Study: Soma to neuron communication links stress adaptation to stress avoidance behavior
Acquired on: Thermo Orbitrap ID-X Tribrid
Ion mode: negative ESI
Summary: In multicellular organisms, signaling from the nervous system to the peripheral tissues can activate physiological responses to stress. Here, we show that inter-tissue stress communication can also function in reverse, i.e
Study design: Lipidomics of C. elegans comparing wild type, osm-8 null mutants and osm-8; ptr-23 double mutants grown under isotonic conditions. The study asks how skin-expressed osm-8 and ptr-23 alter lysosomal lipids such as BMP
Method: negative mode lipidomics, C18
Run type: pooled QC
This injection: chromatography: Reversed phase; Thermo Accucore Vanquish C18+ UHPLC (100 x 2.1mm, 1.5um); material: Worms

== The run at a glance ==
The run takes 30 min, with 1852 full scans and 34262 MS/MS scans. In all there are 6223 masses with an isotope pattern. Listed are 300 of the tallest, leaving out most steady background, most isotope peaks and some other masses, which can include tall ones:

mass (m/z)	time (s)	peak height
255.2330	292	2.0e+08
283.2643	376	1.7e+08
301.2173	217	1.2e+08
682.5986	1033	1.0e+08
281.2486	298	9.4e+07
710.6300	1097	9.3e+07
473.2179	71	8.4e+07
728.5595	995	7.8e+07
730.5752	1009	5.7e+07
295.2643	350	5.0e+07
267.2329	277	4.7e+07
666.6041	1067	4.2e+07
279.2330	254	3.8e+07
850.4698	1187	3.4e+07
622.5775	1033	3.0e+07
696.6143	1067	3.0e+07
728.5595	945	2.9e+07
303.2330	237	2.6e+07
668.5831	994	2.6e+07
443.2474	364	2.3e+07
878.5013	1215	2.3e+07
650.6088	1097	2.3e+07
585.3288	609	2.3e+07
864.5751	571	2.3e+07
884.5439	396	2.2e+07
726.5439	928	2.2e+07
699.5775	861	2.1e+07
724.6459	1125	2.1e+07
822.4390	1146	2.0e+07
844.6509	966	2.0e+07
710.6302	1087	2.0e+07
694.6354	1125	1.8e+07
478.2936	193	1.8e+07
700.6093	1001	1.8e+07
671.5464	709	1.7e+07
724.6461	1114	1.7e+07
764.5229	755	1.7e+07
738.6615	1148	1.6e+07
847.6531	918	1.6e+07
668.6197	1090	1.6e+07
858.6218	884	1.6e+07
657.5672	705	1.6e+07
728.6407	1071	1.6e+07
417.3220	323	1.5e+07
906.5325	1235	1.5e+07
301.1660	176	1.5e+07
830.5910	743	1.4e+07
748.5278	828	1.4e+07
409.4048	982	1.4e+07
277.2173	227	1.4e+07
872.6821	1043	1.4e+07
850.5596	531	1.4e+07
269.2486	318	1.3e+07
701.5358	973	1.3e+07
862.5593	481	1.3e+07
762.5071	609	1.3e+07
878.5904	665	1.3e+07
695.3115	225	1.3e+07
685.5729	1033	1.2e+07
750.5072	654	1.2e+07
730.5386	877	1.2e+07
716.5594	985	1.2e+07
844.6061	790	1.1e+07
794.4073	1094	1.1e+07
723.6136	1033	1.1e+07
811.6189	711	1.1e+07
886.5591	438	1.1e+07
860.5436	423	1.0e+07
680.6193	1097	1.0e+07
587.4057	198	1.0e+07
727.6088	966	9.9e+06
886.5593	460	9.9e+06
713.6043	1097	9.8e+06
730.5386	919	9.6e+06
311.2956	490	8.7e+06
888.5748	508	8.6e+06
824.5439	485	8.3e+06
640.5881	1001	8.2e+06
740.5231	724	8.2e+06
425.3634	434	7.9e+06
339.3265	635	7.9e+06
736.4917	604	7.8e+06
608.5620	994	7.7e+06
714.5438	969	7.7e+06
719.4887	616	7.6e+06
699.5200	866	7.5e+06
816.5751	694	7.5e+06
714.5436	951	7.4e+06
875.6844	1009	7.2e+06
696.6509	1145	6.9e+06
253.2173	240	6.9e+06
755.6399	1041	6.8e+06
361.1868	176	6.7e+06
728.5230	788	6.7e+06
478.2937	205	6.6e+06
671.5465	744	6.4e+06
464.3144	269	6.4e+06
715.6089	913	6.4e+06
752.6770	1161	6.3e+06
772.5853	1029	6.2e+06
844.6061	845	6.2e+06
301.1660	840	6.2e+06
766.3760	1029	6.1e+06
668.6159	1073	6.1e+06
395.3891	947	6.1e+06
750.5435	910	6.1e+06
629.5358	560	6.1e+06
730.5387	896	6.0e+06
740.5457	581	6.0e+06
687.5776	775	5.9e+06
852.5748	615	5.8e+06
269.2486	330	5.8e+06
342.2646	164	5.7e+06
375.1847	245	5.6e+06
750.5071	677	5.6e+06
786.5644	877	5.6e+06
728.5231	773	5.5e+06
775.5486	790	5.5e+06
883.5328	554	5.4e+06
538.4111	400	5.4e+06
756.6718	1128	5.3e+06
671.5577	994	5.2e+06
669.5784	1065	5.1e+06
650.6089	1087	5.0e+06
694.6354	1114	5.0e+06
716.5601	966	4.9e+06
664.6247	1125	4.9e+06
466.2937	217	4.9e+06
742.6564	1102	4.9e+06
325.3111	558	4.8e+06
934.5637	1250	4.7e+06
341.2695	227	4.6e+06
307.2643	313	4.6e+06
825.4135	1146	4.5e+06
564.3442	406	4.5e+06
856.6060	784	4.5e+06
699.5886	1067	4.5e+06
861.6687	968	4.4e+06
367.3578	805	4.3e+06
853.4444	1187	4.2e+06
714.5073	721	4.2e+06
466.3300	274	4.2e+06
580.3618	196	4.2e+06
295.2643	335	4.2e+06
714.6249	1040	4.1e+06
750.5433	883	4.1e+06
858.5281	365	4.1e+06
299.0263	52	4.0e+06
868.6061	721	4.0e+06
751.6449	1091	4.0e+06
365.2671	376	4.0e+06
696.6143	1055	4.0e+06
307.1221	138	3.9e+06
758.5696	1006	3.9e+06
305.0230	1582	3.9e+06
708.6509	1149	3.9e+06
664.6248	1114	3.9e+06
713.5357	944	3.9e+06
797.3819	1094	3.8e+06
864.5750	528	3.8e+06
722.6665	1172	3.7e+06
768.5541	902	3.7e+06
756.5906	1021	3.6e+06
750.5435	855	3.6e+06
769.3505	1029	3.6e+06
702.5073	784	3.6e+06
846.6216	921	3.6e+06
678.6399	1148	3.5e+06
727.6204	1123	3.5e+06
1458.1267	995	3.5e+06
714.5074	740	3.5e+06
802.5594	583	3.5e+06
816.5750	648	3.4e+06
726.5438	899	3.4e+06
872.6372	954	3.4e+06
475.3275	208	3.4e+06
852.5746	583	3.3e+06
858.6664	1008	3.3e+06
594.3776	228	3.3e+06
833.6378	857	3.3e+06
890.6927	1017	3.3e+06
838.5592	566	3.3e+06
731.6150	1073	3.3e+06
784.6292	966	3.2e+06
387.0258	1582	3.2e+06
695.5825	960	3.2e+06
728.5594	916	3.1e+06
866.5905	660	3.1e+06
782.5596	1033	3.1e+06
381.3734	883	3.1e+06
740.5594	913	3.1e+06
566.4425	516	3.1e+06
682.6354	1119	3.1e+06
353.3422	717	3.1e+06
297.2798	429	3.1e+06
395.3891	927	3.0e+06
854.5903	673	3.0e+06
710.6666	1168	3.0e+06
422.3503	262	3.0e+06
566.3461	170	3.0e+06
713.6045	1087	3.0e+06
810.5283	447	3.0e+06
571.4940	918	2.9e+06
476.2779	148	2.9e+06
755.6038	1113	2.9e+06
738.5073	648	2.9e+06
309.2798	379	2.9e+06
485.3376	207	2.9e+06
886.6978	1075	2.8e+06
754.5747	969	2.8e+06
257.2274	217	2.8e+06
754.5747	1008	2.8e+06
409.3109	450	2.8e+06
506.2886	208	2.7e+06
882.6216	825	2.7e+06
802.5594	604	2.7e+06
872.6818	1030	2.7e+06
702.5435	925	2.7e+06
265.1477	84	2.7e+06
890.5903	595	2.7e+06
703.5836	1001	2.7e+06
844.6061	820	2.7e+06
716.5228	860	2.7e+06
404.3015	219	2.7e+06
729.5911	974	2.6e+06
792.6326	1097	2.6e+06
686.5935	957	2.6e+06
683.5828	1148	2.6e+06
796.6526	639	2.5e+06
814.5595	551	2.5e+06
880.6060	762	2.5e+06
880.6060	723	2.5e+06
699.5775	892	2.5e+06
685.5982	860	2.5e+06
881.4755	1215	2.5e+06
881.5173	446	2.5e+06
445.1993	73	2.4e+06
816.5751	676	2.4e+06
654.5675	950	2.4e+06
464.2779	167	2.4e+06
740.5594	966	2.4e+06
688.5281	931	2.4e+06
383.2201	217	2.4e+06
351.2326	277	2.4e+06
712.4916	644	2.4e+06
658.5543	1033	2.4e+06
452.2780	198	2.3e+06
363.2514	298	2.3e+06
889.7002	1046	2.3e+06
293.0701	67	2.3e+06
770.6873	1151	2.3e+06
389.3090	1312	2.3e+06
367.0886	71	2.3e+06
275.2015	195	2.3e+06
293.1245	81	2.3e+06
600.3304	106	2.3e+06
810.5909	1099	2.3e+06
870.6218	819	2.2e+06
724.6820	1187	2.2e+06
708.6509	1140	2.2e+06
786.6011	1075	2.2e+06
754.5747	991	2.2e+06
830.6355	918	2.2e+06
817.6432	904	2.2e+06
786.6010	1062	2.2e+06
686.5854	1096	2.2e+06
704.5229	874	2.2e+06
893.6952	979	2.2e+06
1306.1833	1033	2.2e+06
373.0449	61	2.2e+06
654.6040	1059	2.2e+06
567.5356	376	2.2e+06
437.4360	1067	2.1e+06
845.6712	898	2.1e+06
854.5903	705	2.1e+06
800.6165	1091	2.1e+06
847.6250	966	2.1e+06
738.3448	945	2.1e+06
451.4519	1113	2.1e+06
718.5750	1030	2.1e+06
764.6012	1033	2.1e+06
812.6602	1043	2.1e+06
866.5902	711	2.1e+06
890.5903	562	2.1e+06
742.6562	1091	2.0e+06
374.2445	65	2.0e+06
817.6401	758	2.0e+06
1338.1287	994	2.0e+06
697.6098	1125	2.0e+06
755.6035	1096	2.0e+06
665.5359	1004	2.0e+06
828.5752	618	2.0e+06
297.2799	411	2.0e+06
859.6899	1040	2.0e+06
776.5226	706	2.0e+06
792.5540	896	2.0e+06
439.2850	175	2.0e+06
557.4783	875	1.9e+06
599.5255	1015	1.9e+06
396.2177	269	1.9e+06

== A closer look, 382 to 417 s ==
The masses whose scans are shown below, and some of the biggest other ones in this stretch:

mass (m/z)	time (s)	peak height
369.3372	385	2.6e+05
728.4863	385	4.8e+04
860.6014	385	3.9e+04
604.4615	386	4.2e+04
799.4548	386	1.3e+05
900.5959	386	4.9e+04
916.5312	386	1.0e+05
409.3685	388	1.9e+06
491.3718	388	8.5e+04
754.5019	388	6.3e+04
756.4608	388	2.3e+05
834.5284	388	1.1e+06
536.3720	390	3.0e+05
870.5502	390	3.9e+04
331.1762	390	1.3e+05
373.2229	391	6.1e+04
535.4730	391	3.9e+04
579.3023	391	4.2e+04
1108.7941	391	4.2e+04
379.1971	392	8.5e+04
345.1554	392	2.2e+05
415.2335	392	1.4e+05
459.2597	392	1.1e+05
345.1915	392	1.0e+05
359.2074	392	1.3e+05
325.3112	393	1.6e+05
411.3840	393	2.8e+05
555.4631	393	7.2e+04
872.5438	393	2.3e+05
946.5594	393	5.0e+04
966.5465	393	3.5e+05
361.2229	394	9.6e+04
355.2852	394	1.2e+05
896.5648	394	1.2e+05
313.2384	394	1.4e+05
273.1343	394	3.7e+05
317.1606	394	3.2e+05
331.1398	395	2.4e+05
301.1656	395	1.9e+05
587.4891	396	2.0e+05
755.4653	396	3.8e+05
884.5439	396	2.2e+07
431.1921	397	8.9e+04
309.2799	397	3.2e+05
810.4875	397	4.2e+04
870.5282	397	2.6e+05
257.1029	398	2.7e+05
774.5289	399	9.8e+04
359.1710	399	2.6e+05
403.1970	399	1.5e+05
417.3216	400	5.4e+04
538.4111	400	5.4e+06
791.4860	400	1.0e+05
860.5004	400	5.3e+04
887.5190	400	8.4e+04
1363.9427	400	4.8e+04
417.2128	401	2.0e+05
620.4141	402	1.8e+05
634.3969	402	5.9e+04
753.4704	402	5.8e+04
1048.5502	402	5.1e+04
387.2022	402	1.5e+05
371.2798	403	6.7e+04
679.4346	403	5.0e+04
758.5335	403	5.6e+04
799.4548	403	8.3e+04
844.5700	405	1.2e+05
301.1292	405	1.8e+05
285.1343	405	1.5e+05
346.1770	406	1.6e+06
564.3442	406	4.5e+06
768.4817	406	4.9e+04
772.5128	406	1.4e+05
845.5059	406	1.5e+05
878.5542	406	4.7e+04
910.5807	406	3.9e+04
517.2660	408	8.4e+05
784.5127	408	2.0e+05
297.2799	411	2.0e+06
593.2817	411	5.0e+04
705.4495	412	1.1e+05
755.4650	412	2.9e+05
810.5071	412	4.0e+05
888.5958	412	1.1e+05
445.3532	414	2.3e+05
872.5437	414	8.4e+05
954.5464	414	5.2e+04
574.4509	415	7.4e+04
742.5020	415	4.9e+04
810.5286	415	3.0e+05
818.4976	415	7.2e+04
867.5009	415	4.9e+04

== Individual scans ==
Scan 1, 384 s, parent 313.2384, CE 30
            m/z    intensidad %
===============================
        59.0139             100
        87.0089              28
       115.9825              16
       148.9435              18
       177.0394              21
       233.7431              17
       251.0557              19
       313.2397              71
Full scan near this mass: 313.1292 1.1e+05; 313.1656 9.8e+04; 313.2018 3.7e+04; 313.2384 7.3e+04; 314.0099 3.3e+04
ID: Tentative composition C18H33O4-. Estimated probability 0.65. The spectrum may be mixed.
Peak assignments:
313.2397 precursor
87.0089 C3H3O3-
59.0139 C2H3O2-

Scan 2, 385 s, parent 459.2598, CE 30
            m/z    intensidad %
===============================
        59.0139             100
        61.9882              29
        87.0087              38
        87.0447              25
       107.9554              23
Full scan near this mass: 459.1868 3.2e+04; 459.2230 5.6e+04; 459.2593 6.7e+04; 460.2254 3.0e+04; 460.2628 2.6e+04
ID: Tentative composition C23H39O9-. A better scan would help confirm this. Estimated probability 0.83. The spectrum may be mixed.
Peak assignments:
87.0447 C4H7O2-
87.0087 C3H3O3-
59.0139 C2H3O2-

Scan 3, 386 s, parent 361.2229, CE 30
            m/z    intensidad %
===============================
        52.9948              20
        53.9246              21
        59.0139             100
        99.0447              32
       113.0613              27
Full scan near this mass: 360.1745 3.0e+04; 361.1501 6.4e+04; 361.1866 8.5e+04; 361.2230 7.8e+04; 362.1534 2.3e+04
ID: Composition C18H33O7-; not identified further. Estimated probability 0.98.
Peak assignments:
113.0613 C6H9O2-
99.0447 C5H7O2-
59.0139 C2H3O2-

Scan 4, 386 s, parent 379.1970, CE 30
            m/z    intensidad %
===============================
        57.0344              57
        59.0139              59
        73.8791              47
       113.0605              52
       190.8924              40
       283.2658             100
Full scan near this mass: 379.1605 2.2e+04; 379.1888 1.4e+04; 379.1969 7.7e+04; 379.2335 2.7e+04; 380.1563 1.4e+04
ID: Composition C17H31O9-; not identified further. Another ion of the same compound would help confirm this. Some main peaks are unassigned, so the spectrum may be mixed. The spectrum may be mixed.

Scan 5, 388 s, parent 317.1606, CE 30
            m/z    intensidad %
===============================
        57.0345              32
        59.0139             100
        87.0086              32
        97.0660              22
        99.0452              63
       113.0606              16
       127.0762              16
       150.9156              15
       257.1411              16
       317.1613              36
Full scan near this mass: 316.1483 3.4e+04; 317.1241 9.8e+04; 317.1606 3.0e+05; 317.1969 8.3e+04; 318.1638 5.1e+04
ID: Composition C15H25O7-; not identified further. Estimated probability 0.92.
Peak assignments:
317.1613 precursor
127.0762 C7H11O2-
113.0606 C6H9O2-
99.0452 C5H7O2-
97.0660 C6H9O-
87.0086 C3H3O3-
59.0139 C2H3O2-
57.0345 C3H5O-

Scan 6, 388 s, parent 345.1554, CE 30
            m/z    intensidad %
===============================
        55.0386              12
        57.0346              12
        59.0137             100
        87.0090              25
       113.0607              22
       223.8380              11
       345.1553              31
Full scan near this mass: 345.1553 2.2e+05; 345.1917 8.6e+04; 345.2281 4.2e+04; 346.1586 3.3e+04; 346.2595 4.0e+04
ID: Composition C16H25O8-; not identified further. Estimated probability 0.97.
Peak assignments:
345.1553 precursor
113.0607 C6H9O2-
87.0090 C3H3O3-
59.0137 C2H3O2-
57.0346 C3H5O-

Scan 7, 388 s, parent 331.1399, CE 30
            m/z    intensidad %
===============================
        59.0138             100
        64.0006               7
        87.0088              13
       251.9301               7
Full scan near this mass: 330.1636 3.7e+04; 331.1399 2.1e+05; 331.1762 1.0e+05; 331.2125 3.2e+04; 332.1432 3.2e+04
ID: Composition C15H23O8-; not identified further. Estimated probability 0.92.
Peak assignments:
87.0088 C3H3O3-
59.0138 C2H3O2-

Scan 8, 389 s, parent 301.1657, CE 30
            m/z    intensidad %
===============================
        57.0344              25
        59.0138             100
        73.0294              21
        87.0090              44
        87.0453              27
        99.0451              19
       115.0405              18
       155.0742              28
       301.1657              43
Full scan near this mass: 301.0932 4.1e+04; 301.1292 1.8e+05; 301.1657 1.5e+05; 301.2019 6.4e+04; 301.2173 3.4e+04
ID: Composition C15H25O6-; not identified further. Estimated probability 0.99.
Peak assignments:
301.1657 precursor
115.0405 C5H7O3-
99.0451 C5H7O2-
87.0453 C4H7O2-
87.0090 C3H3O3-
73.0294 C3H5O2-
59.0138 C2H3O2-
57.0344 C3H5O-

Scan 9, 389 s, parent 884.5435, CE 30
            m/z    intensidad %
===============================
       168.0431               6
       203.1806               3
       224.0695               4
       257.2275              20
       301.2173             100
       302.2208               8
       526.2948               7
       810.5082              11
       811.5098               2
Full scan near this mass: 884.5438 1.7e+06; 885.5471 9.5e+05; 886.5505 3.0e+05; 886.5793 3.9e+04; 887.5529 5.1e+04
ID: [M+CH3COO]- of PC 20:5_20:5, C48H76NO8P (rule-based lipid annotation).
Peak assignments:
810.5082 C47H73NO8P- (C3H6O2 lost)
526.2948 C27H45NO7P-
301.2173 C20H29O2-
257.2275 C19H29-
224.0695 C7H15NO5P-
168.0431 C4H11NO4P-

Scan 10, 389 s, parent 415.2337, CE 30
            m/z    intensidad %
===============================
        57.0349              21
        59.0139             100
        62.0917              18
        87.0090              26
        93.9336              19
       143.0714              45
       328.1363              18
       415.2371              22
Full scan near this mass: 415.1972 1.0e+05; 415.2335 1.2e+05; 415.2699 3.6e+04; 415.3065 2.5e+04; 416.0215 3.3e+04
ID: Composition C21H35O8-; not identified further. Estimated probability 0.98.
Peak assignments:
415.2371 precursor
143.0714 C7H11O3-
87.0090 C3H3O3-
59.0139 C2H3O2-
57.0349 C3H5O-

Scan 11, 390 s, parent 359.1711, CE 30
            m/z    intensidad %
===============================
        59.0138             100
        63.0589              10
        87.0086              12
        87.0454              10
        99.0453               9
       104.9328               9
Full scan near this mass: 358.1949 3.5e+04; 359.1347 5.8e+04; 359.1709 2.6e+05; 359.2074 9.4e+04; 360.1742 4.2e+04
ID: Composition C17H27O8-; not identified further. Estimated probability 0.97.
Peak assignments:
99.0453 C5H7O2-
87.0454 C4H7O2-
87.0086 C3H3O3-
59.0138 C2H3O2-

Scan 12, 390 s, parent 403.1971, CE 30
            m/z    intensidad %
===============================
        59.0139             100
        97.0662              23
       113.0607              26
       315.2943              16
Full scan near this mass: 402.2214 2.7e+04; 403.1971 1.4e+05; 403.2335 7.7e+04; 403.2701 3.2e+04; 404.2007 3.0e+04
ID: Composition C19H31O9-; not identified further. Estimated probability 0.99.
Peak assignments:
113.0607 C6H9O2-
97.0662 C6H9O-
59.0139 C2H3O2-

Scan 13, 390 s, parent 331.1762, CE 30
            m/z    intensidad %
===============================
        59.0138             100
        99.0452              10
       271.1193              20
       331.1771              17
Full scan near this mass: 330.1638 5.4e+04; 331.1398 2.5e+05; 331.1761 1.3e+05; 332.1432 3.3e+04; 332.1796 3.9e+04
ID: Composition C16H27O7-; not identified further. Estimated probability 0.98.
Peak assignments:
331.1771 precursor
271.1193 C13H19O6- (C3H8O lost)
99.0452 C5H7O2-
59.0138 C2H3O2-

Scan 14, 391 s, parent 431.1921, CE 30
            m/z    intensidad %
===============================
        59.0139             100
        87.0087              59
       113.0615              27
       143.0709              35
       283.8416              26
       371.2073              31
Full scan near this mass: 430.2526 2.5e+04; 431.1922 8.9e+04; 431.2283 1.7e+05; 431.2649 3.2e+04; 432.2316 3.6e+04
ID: Composition C20H31O10-; not identified further. Estimated probability 0.95.
Peak assignments:
143.0709 C7H11O3-
113.0615 C6H9O2-
87.0087 C3H3O3-
59.0139 C2H3O2-

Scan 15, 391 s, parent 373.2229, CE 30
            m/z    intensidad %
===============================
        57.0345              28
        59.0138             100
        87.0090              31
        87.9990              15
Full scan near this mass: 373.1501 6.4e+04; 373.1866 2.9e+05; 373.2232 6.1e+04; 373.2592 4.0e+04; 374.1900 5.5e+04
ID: Composition C19H33O7-; not identified further. Estimated probability 0.96.
Peak assignments:
87.0090 C3H3O3-
59.0138 C2H3O2-
57.0345 C3H5O-

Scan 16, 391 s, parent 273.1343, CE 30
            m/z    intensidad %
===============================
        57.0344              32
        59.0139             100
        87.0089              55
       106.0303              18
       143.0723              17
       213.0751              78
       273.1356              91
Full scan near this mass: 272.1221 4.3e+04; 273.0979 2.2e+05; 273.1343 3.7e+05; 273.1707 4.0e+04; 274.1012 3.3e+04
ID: Composition C13H21O6-; not identified further. Estimated probability 1.00.
Peak assignments:
273.1356 precursor
143.0723 C7H11O3-
87.0089 C3H3O3-
59.0139 C2H3O2-
57.0344 C3H5O-

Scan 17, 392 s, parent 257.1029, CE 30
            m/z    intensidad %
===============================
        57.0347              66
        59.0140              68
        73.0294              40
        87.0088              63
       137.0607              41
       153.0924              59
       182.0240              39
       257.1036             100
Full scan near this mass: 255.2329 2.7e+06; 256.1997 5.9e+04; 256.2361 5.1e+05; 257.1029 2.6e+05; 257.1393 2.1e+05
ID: Composition C12H17O6-; not identified further. Estimated probability 0.99.
Peak assignments:
257.1036 precursor
153.0924 C9H13O2-
137.0607 C8H9O2-
87.0088 C3H3O3-
73.0294 C3H5O2-
59.0140 C2H3O2-
57.0347 C3H5O-

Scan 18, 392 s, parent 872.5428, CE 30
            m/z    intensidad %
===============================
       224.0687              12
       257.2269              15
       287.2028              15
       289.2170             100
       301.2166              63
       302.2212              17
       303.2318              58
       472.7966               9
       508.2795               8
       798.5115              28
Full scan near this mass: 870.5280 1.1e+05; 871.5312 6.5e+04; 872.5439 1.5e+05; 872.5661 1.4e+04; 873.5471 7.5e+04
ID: Lipid: PC 19:4_20:5 (C47H76NO8P, [M+CH3COO]-). Double-bond positions are not determined.
Peak assignments:
301.2166 C20H29O2-
289.2170 C19H29O2-
257.2269 C19H29-
224.0687 C7H15NO5P-

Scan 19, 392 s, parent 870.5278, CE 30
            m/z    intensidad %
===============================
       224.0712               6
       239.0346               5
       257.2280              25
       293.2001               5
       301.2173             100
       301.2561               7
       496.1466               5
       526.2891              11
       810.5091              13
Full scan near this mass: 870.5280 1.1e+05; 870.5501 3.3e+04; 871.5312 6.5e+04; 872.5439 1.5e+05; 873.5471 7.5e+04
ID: Elutes with scan 9, and the two masses fit one molecule, C48H76NO8P, as [M+CH3COO]- there and [M+HCOO]- here. [M+HCOO]- of PC 20:5_20:5, C48H76NO8P (rule-based lipid annotation). Chain lengths come from the fragments; sn-positions and double-bond positions are open.
Peak assignments:
810.5091 C47H73NO8P- (C2H4O2 lost)
301.2173 C20H29O2-
257.2280 C19H29-
224.0712 C14H10NO2-

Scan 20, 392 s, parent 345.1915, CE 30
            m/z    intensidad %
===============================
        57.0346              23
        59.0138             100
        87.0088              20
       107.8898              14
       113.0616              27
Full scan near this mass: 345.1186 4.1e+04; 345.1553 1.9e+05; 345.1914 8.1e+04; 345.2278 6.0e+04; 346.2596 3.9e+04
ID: Composition C17H29O7-; not identified further. Estimated probability 0.98.
Peak assignments:
113.0616 C6H9O2-
87.0088 C3H3O3-
59.0138 C2H3O2-
57.0346 C3H5O-

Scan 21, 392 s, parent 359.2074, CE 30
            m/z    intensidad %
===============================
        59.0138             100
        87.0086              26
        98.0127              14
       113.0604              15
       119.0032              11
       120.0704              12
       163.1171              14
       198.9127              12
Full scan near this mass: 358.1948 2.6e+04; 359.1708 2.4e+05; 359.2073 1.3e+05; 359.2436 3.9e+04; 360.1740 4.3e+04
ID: Composition C18H31O7-; not identified further. Estimated probability 0.98.
Peak assignments:
113.0604 C6H9O2-
87.0086 C3H3O3-
59.0138 C2H3O2-

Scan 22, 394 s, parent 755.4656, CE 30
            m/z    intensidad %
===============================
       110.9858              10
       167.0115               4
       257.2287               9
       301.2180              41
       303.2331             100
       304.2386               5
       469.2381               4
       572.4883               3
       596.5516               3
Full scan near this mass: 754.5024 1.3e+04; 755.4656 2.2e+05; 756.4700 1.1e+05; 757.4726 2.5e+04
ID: C44H68O8P-; most likely C44H69O8P as [M-H]-. No structure assigned. Estimated probability 1.00. Likely class: Glycerophospholipids.
Peak assignments:
303.2331 C20H31O2-
301.2180 C20H29O2-
110.9858 CH4O4P-
Chance of each structure for C44H69O8P [M-H]-:
CCC=CCC=CCC=CCC=CCC=CCCCC(=O)OC(COC(=O)CCCC=CCC=CCC=CCC=CCCCCC)COP(=O)(O)OC (in silico), p=15%
none of these, p=85%

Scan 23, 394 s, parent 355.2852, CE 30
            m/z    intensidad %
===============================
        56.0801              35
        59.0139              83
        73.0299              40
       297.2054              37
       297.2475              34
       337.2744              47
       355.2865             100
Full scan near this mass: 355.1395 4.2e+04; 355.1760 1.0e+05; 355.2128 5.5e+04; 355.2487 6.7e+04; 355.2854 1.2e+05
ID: Composition C21H39O4-; not identified further. Estimated probability 0.98.
Peak assignments:
355.2865 precursor
337.2744 C21H37O3- (H2O lost)
73.0299 C3H5O2-
59.0139 C2H3O2-

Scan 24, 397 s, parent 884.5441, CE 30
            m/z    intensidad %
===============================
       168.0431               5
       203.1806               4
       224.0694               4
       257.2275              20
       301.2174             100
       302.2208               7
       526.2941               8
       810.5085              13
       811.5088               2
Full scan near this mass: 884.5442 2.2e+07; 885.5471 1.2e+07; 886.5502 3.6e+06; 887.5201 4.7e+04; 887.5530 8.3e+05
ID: Level 3: PC 20:5_20:5 | C48H76NO8P | [M+CH3COO]-.
Peak assignments:
810.5085 C47H73NO8P- (C3H6O2 lost)
526.2941 C27H45NO7P-
301.2174 C20H29O2-
257.2275 C19H29-
168.0431 C4H11NO4P-

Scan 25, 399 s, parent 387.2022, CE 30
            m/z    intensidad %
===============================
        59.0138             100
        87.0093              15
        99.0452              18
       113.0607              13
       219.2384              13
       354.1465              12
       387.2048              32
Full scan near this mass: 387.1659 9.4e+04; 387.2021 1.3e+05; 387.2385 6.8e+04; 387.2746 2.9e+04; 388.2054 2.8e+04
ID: Composition C19H31O8-; not identified further. Estimated probability 0.99.
Peak assignments:
387.2048 precursor
113.0607 C6H9O2-
99.0452 C5H7O2-
87.0093 C3H3O3-
59.0138 C2H3O2-

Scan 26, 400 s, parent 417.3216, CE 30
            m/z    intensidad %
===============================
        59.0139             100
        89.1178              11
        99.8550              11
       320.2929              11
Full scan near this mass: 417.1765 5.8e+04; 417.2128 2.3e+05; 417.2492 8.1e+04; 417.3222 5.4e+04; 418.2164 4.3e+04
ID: Composition C23H45O6-; not identified further. Estimated probability 0.92.
Peak assignments:
59.0139 C2H3O2-

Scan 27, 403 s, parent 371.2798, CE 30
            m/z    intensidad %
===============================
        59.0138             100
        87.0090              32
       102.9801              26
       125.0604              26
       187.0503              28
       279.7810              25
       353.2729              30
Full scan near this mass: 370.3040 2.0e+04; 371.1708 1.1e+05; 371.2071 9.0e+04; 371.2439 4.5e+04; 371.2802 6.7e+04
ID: Composition C21H39O5-; not identified further. Estimated probability 0.93.
Peak assignments:
125.0604 C7H9O2-
87.0090 C3H3O3-
59.0138 C2H3O2-

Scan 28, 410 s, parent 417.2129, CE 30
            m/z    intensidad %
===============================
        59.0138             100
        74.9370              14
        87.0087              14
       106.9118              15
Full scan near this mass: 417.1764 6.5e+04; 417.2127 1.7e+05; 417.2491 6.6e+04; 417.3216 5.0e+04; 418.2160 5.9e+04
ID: Composition C20H33O9-; not identified further. A better scan would help confirm this. Estimated probability 0.95. The spectrum may be mixed.
Peak assignments:
87.0087 C3H3O3-
59.0138 C2H3O2-

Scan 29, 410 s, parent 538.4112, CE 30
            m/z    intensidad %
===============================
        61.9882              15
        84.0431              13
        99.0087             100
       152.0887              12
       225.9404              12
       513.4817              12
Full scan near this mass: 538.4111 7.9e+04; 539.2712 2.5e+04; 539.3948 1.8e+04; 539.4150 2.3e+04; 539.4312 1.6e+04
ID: Formula candidates: C31H56NO6-, score 0.67. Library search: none.

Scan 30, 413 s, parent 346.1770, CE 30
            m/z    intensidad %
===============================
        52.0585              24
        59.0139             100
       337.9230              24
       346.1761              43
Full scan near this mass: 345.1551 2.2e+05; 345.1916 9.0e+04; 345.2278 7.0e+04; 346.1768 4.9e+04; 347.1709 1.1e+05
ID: Tentative composition C18H24N3O4-. Estimated probability 0.74. The spectrum may be mixed.
Peak assignments:
346.1761 precursor
59.0139 C2H3O2-

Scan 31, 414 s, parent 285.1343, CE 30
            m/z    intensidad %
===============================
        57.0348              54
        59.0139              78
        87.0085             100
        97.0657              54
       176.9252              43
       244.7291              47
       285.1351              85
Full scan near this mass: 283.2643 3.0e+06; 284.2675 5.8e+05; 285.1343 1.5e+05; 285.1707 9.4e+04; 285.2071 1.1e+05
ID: Composition C14H21O6-; not identified further. A better scan would help confirm this. Estimated probability 0.95. The spectrum may be mixed.
Peak assignments:
285.1351 precursor
97.0657 C6H9O-
87.0085 C3H3O3-
59.0139 C2H3O2-
57.0348 C3H5O-

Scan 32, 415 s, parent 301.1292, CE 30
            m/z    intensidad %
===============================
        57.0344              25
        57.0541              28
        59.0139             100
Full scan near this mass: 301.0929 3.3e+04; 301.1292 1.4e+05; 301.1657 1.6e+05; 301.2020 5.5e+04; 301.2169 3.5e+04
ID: Tentative composition C14H21O7-. Estimated probability 0.64. The spectrum may be mixed.
Peak assignments:
59.0139 C2H3O2-
57.0344 C3H5O-

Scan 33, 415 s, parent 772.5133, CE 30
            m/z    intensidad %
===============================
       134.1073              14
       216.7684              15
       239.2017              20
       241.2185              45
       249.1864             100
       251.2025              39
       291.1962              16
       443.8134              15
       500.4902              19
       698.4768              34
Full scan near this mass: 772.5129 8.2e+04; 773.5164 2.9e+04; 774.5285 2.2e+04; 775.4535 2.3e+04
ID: [M+CH3COO]- of PC 31:3, C39H72NO8P (rule-based lipid annotation). Only the total of carbons and double bonds is known.
Peak assignments:
698.4768 C38H69NO8P- (C3H6O2 lost)
291.1962 C18H27O3-
251.2025 C16H27O2-
249.1864 C16H25O2-
239.2017 C15H27O2-

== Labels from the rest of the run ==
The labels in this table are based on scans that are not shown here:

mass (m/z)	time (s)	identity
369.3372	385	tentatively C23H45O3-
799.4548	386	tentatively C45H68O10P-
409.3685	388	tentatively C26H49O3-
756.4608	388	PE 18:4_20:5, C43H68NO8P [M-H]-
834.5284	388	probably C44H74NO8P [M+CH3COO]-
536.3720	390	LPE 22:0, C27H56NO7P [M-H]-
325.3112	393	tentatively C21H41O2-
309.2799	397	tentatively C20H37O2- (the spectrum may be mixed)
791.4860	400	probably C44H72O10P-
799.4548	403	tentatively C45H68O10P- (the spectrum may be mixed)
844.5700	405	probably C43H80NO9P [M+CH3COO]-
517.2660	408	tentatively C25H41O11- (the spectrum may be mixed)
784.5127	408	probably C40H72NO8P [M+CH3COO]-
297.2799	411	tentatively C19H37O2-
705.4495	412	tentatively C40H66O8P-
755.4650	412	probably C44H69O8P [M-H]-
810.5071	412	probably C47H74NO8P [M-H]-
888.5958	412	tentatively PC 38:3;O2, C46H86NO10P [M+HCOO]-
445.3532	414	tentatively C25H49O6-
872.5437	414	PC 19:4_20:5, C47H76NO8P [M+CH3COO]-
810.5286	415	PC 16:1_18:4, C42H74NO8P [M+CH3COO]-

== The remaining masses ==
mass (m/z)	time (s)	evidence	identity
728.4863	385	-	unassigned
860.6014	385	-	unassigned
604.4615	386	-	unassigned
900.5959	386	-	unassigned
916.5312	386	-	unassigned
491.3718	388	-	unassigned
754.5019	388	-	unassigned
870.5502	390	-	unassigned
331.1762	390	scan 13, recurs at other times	C16H27O7- (perhaps background, or a peak's tail)
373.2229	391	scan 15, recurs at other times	C19H33O7- (perhaps background, or a peak's tail)
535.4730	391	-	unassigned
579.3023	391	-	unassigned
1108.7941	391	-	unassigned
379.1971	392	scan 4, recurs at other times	probably C17H31O9- (the spectrum may be mixed) (perhaps background, or a peak's tail)
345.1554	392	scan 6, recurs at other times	C16H25O8- (perhaps background, or a peak's tail)
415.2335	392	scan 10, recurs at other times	C21H35O8- (perhaps background, or a peak's tail)
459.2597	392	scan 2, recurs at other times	tentatively C23H39O9- (the spectrum may be mixed) (perhaps background, or a peak's tail)
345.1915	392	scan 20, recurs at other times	C17H29O7- (perhaps background, or a peak's tail)
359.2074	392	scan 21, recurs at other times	C18H31O7- (perhaps background, or a peak's tail)
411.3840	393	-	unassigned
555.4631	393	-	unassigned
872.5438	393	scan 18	PC 19:4_20:5, C47H76NO8P [M+CH3COO]-
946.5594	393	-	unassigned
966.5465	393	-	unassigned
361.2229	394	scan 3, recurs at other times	C18H33O7- (perhaps background, or a peak's tail)
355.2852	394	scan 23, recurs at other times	C21H39O4- (perhaps background, or a peak's tail)
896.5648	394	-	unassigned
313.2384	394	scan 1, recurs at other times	tentatively C18H33O4- (the spectrum may be mixed) (perhaps background, or a peak's tail)
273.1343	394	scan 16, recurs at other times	C13H21O6- (perhaps background, or a peak's tail)
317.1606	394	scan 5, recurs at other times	C15H25O7- (perhaps background, or a peak's tail)
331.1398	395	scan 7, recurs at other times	C15H23O8- (perhaps background, or a peak's tail)
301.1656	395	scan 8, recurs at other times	C15H25O6- (perhaps background, or a peak's tail)
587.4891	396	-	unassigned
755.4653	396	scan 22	probably C44H69O8P [M-H]-
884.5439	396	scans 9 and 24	PC 20:5_20:5, C48H76NO8P [M+CH3COO]-
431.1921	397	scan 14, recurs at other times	C20H31O10- (perhaps background, or a peak's tail)
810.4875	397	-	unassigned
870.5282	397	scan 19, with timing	probably [M+HCOO]- of the molecule that gives 884.5439 (PC 20:5_20:5)
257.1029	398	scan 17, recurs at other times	C12H17O6- (perhaps background, or a peak's tail)
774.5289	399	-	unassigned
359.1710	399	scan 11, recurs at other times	C17H27O8- (perhaps background, or a peak's tail)
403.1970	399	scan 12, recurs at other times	C19H31O9- (perhaps background, or a peak's tail)
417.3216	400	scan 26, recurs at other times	C23H45O6- (perhaps background, or a peak's tail)
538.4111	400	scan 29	unassigned
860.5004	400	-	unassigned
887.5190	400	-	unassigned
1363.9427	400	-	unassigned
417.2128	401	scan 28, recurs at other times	probably C20H33O9- (the spectrum may be mixed) (perhaps background, or a peak's tail)
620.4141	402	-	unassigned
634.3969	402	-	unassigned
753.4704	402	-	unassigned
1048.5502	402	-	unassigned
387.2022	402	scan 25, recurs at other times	C19H31O8- (perhaps background, or a peak's tail)
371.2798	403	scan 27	C21H39O5-
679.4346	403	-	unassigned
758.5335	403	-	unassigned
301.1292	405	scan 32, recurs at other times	tentatively C14H21O7- (the spectrum may be mixed) (perhaps background, or a peak's tail)
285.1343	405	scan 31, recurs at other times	probably C14H21O6- (the spectrum may be mixed) (perhaps background, or a peak's tail)
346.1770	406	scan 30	tentatively C18H24N3O4- (the spectrum may be mixed)
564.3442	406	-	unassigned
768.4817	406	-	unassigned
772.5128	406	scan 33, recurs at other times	PC 31:3, C39H72NO8P [M+CH3COO]- (perhaps background, or a peak's tail)
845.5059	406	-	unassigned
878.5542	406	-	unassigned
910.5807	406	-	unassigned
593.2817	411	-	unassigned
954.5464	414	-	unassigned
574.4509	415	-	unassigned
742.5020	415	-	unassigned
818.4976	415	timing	probably [M-H+HCOONa]- of the molecule that gives 810.5286 (PC 16:1_18:4)
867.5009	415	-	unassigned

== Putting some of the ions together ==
- At 396 s, 2 masses probably come from one molecule, PC 20:5_20:5 (C48H76NO8P): 884.5439 [M+CH3COO]- and 870.5282 [M+HCOO]-.
- At 415 s, 2 masses probably come from one molecule, PC 16:1_18:4 (C42H74NO8P): 810.5286 [M+CH3COO]- and 818.4976 [M-H+HCOONa]-.